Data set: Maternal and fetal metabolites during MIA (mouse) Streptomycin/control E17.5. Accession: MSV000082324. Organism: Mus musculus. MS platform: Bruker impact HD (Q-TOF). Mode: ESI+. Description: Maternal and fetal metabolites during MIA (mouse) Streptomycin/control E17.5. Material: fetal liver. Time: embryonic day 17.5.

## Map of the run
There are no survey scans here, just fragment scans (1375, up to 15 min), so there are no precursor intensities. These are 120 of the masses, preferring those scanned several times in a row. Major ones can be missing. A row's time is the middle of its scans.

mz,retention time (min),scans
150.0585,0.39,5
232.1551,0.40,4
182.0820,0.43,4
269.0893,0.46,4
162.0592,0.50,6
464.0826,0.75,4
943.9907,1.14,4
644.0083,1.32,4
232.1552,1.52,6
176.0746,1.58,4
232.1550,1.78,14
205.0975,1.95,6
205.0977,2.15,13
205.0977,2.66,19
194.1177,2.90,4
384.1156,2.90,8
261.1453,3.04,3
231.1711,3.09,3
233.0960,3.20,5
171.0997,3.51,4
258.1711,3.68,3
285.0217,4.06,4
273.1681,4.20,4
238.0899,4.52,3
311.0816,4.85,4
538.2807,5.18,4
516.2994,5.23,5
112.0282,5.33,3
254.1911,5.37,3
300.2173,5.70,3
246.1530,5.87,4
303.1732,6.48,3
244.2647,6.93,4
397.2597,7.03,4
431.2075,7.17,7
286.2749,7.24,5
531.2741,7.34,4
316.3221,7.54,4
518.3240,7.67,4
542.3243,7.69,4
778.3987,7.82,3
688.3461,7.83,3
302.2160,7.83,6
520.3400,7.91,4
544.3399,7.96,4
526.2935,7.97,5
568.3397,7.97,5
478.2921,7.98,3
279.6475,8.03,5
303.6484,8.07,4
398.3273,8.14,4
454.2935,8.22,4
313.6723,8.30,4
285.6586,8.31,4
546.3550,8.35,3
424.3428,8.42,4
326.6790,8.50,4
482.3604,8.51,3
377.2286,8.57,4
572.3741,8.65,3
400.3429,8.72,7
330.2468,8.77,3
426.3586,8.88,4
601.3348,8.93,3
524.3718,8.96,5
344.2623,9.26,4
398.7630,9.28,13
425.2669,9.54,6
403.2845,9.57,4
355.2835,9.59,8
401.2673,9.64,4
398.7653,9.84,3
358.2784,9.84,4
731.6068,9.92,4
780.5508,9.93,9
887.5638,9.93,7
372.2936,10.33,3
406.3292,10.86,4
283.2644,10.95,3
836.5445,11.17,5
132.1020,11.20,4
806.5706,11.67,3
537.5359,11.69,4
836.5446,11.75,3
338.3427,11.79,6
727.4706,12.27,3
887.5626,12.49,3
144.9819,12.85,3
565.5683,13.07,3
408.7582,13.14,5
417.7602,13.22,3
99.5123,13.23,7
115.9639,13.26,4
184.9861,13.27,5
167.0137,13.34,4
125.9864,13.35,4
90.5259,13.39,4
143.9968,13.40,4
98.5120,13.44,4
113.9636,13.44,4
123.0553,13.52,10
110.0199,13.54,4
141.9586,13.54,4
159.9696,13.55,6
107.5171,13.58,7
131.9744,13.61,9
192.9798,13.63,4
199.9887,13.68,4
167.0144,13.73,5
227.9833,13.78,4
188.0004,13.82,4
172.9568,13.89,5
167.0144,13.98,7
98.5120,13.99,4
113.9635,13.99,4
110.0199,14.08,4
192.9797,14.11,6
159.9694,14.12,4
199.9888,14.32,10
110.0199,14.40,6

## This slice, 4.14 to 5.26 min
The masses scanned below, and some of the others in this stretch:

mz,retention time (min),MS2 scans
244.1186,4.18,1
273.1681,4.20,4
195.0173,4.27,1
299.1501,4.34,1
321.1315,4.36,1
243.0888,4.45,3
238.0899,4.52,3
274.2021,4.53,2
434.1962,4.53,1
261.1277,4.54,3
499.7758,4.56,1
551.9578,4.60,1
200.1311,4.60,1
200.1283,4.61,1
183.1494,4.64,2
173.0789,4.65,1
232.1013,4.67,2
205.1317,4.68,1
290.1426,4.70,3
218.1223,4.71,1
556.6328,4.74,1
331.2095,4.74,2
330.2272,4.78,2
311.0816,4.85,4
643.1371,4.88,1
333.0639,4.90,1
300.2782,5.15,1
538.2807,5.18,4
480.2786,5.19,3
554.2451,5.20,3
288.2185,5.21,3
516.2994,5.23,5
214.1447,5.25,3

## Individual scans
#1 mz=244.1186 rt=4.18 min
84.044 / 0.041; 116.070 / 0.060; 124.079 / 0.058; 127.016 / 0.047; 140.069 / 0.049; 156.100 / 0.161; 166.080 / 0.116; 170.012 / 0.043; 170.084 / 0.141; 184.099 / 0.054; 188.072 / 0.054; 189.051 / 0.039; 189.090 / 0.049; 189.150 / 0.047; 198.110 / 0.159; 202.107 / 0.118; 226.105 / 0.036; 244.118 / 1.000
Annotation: Losses from the precursor: C2H2O to 202.107. Ion formula probably C11H18NO5+.

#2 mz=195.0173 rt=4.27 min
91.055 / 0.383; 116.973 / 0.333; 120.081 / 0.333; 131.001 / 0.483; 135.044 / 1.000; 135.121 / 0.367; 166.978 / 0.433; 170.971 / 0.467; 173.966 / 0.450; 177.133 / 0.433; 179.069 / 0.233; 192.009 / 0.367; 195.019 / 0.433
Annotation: Losses from the precursor: CH2O2 + H2O to 131.001.

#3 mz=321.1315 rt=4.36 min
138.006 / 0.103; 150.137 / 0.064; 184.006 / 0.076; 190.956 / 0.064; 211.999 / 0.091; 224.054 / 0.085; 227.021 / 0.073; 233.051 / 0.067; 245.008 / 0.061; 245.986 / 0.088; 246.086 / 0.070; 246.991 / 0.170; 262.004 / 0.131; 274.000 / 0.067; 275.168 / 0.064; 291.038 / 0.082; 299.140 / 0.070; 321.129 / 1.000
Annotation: Composition C15H22NaO6+; not identified further. Another ion of the same compound would help confirm this.

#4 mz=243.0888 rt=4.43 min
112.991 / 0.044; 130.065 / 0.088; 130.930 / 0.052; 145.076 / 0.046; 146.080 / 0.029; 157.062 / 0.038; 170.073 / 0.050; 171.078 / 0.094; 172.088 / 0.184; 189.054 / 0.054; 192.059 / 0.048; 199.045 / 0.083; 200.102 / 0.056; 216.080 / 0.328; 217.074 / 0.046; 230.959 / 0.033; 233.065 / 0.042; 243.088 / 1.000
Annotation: Composition C12H11N4O2+; not identified further.

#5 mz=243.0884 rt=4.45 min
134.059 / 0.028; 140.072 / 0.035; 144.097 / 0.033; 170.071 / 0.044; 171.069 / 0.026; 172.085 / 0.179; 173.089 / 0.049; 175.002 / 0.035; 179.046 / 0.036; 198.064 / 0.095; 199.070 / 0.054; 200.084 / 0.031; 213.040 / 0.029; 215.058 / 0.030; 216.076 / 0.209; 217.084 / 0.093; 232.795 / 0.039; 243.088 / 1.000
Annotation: Losses from the precursor: C2H4 to 215.058. Composition C12H11N4O2+; not identified further. A better scan would help confirm this.

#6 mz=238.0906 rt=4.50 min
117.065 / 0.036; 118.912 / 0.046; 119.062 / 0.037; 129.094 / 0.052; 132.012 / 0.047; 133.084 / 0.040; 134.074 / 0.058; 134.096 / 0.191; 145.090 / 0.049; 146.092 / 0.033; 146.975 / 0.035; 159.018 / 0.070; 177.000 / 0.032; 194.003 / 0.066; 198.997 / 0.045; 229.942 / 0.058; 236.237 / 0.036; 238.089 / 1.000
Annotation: Low-mass fragments fit 134.096 C9H12N+, 117.065 C4H9N2O2+.

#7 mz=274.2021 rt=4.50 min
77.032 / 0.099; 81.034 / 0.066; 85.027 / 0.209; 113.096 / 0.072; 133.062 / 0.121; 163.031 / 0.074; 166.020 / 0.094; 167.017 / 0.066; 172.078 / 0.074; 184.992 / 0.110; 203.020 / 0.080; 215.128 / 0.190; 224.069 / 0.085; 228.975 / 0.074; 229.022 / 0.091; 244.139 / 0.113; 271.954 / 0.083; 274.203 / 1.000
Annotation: Losses from the precursor: C3H9N to 215.128. Ion formula probably C14H28NO4+.

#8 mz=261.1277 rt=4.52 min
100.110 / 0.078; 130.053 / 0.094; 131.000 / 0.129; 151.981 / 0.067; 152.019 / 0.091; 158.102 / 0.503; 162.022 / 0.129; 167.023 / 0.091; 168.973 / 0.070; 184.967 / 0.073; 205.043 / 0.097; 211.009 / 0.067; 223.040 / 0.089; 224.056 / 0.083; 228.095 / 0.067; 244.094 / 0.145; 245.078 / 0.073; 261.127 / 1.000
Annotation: Ion formula probably C11H21N2O3S+. A better scan would help confirm this.

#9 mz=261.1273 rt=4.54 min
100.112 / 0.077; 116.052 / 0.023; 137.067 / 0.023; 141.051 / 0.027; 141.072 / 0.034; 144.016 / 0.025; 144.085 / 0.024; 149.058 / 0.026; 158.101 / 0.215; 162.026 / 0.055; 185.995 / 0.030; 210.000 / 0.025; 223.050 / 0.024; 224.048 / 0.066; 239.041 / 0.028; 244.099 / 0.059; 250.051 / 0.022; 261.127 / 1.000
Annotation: Ion formula probably C11H21N2O3S+.

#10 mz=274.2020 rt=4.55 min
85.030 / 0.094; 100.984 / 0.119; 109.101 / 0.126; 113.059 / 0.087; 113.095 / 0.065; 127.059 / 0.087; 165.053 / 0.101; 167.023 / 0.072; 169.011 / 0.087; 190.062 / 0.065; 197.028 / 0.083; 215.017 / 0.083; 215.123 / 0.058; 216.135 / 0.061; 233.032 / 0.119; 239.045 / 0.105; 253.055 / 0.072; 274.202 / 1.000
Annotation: Ion formula probably C14H28NO4+. A better scan would help confirm this.

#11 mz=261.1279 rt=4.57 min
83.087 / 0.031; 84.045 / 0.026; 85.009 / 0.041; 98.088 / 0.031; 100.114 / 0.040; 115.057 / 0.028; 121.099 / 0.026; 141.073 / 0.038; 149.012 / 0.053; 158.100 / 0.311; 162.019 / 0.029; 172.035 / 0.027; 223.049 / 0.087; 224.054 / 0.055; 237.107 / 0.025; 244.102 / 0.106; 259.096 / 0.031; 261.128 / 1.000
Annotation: Losses from the precursor: NH3 to 244.102. Ion formula probably C11H21N2O3S+. A better scan would help confirm this.
Possible structures for C11H20N2O3S [M+H]+ (probability): 34% 2-[(2-pentyl-1,3-thiazolidine-4-carbonyl)amino]acetic acid, CCCCCC1NC(C(=O)NCC(=O)O)CS1; 66% other

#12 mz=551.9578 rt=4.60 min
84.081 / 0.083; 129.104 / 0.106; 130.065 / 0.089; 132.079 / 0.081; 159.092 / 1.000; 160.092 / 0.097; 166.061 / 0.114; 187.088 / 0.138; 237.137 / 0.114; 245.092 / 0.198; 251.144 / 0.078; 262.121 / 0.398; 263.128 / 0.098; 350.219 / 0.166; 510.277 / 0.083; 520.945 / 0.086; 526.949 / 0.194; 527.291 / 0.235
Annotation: Low-mass fragments fit 130.065 C9H8N+, 84.081 C5H10N+.

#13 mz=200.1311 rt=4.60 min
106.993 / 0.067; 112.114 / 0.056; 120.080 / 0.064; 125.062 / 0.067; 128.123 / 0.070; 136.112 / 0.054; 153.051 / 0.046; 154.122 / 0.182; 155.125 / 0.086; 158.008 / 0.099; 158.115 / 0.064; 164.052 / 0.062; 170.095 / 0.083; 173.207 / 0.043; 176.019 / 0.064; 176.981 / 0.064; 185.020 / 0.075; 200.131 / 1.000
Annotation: Unassigned.

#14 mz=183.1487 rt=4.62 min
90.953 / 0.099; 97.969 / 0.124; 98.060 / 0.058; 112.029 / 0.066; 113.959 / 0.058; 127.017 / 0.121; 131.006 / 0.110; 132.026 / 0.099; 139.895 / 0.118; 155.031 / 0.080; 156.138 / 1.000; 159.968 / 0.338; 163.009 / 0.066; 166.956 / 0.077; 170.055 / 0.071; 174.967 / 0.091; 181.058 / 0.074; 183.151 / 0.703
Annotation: Losses from the precursor: HCN to 156.138.

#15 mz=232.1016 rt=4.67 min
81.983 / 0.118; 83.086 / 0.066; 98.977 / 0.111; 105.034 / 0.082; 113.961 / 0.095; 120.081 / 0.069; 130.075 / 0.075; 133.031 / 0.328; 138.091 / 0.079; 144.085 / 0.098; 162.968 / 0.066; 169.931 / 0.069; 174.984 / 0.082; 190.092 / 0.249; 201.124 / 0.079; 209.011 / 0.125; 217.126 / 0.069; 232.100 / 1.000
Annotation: Ion formula probably C10H18NO3S+. A better scan would help confirm this.

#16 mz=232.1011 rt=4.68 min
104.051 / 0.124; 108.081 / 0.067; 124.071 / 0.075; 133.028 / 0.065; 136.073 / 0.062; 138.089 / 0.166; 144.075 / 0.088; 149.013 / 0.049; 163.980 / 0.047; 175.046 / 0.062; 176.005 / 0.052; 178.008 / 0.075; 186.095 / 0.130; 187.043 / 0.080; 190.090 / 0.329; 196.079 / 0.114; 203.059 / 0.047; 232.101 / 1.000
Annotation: Losses from the precursor: 2 H2O to 196.079, C2H2O to 190.090, C2H7N to 187.043, CH2O2 to 186.095. Ion formula probably C10H18NO3S+. Class: Carboxylic acids and derivatives. A better scan would help confirm this.
Possible structures for C10H17NO3S [M+H]+ (probability): 12% CSCCC(NC(C)=CC(C)=O)C(=O)O (in silico); 88% other

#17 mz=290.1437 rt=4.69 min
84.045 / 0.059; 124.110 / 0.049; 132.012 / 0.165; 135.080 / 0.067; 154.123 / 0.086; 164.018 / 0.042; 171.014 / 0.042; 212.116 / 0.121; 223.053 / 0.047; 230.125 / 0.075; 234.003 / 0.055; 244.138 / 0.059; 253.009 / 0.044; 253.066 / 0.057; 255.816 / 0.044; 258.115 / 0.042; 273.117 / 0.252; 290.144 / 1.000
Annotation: Losses from the precursor: NH3 to 273.117, CH2O2 to 244.138. Low-mass fragments fit 84.045 C4H6NO+.

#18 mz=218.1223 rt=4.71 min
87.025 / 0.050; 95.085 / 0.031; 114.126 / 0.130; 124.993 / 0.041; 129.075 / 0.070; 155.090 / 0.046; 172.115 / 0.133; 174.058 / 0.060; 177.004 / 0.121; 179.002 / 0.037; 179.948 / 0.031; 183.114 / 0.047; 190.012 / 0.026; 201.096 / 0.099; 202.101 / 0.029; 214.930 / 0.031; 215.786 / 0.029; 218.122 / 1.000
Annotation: Losses from the precursor: NH3 to 201.096. Ion formula probably C10H20NO2S+. This spectrum alone may not be enough to confirm it.

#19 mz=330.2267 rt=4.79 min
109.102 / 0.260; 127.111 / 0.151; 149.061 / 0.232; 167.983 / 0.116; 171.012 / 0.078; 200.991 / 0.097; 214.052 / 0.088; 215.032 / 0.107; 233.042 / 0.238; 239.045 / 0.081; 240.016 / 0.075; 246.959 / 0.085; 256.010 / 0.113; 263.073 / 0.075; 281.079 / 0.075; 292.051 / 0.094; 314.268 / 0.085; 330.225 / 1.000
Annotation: Ion formula probably C17H32NO5+. A better scan would help confirm this.

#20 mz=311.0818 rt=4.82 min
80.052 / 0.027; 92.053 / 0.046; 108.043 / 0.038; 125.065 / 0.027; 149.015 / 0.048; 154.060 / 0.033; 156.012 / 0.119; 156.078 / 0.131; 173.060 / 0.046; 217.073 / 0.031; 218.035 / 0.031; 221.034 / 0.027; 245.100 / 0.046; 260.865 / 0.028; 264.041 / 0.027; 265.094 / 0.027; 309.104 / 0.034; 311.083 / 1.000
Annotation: [M+H]+ of C12H14N4O4S, probably Sulfadimethoxine, COc1cc(NS(=O)(=O)c2ccc(N)cc2)nc(OC)n1.
Possible structures for C12H14N4O4S [M+H]+ (probability): 78% Sulfadimethoxine, COc1cc(NS(=O)(=O)c2ccc(N)cc2)nc(OC)n1; 10% sulphamoprine, COc1cc(OC)nc(NS(=O)(=O)c2ccc(N)cc2)n1; 7% Sulfadoxine, COc1ncnc(NS(=O)(=O)c2ccc(N)cc2)c1OC; 5% other

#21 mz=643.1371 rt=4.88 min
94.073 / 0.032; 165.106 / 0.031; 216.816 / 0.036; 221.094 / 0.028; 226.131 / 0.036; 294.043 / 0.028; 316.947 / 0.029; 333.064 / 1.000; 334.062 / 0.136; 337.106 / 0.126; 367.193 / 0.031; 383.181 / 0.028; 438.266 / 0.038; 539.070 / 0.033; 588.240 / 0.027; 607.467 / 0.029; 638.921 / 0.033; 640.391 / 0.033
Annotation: Elutes with scan 20, and together they fit one molecule, C12H14N4O4S, as [M+H]+ there and [2M+Na]+ here. [2M+Na]+ of C12H14N4O4S, probably Sulfadimethoxine, COc1cc(NS(=O)(=O)c2ccc(N)cc2)nc(OC)n1. Class: Benzene and substituted derivatives. Another ion of the same compound would help confirm this.

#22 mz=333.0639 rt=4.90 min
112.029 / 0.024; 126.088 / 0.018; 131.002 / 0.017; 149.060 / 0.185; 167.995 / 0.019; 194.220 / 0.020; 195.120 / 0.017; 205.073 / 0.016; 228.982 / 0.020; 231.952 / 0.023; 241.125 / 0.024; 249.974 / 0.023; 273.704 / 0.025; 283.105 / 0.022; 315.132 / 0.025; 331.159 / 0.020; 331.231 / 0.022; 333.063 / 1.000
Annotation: Comes out with scan 20, and together they fit one molecule, C12H14N4O4S, as [M+H]+ there and [M+Na]+ here. [M+Na]+ of C12H14N4O4S, probably Sulfadimethoxine, COc1cc(NS(=O)(=O)c2ccc(N)cc2)nc(OC)n1. Class: Benzene and substituted derivatives. Another ion of the same compound would help confirm this.

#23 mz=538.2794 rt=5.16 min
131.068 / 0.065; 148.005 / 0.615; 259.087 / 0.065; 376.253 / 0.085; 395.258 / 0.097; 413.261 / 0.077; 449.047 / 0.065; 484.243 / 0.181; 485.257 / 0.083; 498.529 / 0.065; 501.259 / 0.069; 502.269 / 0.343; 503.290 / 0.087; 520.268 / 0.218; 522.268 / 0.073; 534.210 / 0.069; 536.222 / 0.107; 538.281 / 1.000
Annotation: Composition C26H45NNaO7S+; not identified further. Class: Steroids and steroid derivatives.

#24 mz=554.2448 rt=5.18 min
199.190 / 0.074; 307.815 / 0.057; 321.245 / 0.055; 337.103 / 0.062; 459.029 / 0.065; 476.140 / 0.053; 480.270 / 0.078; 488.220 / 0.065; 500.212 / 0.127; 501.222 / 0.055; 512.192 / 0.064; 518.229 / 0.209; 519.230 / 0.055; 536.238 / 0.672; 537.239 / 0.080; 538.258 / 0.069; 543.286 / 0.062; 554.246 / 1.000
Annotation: Losses from the precursor: 3 H2O to 500.212.

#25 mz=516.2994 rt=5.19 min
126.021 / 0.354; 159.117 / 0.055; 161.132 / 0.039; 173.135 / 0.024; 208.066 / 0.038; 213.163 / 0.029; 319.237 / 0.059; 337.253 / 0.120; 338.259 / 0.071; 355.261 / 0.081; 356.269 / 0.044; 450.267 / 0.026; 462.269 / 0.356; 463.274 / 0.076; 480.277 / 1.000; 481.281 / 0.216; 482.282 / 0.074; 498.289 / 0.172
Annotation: Formula C26H45NO7S, ion [M+H]+. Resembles taurohyocholic acid (CC(CCC(=O)NCCS(=O)(=O)O)C1CCC2C3C(O)C(O)C4CC(O)CCC4(C)C3CCC12C) but not peak for peak; possibly an isomer. Compound class: Lipids and lipid-like molecules / Steroids and steroid derivatives.

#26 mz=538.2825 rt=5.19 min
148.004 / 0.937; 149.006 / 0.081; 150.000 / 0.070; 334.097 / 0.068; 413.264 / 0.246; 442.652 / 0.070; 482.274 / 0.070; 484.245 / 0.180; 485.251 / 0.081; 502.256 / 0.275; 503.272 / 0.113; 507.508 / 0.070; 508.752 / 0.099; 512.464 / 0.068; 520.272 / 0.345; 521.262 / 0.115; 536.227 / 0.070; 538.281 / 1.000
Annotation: Comes out with scan 25, and the two masses fit one molecule, C26H45NO7S, as [M+H]+ there and [M+Na]+ here. From this scan alone: Losses from the precursor: H2O to 520.272. [M+Na]+ of C26H45NO7S; a weak lead is Taurocholic acid, CC(CCC(=O)NCCS(=O)(=O)O)C1CCC2C3C(O)CC4CC(O)CCC4(C)C3CC(O)C12C or something close to it. Class: Steroids and steroid derivatives.

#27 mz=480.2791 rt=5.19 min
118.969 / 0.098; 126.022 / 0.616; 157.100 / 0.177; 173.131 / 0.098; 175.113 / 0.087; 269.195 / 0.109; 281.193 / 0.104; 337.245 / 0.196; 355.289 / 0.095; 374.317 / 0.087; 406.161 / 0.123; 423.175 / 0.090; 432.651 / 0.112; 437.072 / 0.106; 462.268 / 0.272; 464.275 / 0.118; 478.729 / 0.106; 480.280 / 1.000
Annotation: Losses from the precursor: H2O to 462.268. Ion formula probably C26H42NO5S+. Class: Steroids and steroid derivatives. May be an in-source fragment.

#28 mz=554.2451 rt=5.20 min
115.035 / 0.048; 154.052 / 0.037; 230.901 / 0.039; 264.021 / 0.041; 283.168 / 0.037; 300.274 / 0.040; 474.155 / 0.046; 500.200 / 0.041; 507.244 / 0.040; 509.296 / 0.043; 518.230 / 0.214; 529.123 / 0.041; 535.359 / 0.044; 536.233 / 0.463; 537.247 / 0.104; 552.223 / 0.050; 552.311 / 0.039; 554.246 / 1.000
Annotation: Losses from the precursor: H2O to 536.233. Formula candidates: C27H37N3NaO8+, score 0.09.

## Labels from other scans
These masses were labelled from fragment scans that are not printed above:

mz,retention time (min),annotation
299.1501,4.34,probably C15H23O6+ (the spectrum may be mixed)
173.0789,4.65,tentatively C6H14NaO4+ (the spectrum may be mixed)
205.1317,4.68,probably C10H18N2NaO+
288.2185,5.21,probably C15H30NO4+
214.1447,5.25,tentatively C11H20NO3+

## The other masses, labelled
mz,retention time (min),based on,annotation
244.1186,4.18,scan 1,tentatively C11H18NO5+
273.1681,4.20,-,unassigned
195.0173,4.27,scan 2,unassigned
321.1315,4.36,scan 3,probably C15H22NaO6+
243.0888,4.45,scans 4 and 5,probably C12H11N4O2+
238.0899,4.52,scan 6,unassigned
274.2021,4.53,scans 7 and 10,tentatively C14H28NO4+
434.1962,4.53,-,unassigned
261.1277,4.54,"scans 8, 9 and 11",tentatively C11H21N2O3S+
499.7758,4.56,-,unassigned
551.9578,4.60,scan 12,unassigned
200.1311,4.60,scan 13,unassigned
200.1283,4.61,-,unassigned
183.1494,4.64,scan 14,unassigned
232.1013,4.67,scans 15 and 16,tentatively C10H18NO3S+
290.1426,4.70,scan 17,unassigned
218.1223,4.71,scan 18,tentatively C10H20NO2S+
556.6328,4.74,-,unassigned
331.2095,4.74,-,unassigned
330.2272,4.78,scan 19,tentatively C17H32NO5+
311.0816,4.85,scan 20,"likely Sulfadimethoxine, C12H14N4O4S [M+H]+, often an added standard"
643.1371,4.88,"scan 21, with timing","probably [2M+Na]+ of the molecule that gives 311.0816 (likely Sulfadimethoxine), often an added standard"
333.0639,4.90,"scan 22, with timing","probably [M+Na]+ of the molecule that gives 311.0816 (likely Sulfadimethoxine), often an added standard"
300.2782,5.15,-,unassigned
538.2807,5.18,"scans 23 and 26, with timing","tentatively Taurocholic acid or an isomer, C26H45NO7S [M+Na]+, though it may just be [M+Na]+ of the molecule that gives 516.2994 (tentatively taurohyocholic acid or an isomer)"
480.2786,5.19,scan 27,tentatively C26H42NO5S+
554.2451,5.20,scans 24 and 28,unassigned
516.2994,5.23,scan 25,"tentatively taurohyocholic acid or an isomer, C26H45NO7S [M+H]+"

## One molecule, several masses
- At 4.85 min, 3 masses probably come from one molecule, likely Sulfadimethoxine (C12H14N4O4S), often an added standard: 311.0816 [M+H]+, 333.0639 [M+Na]+ and 643.1371 [2M+Na]+.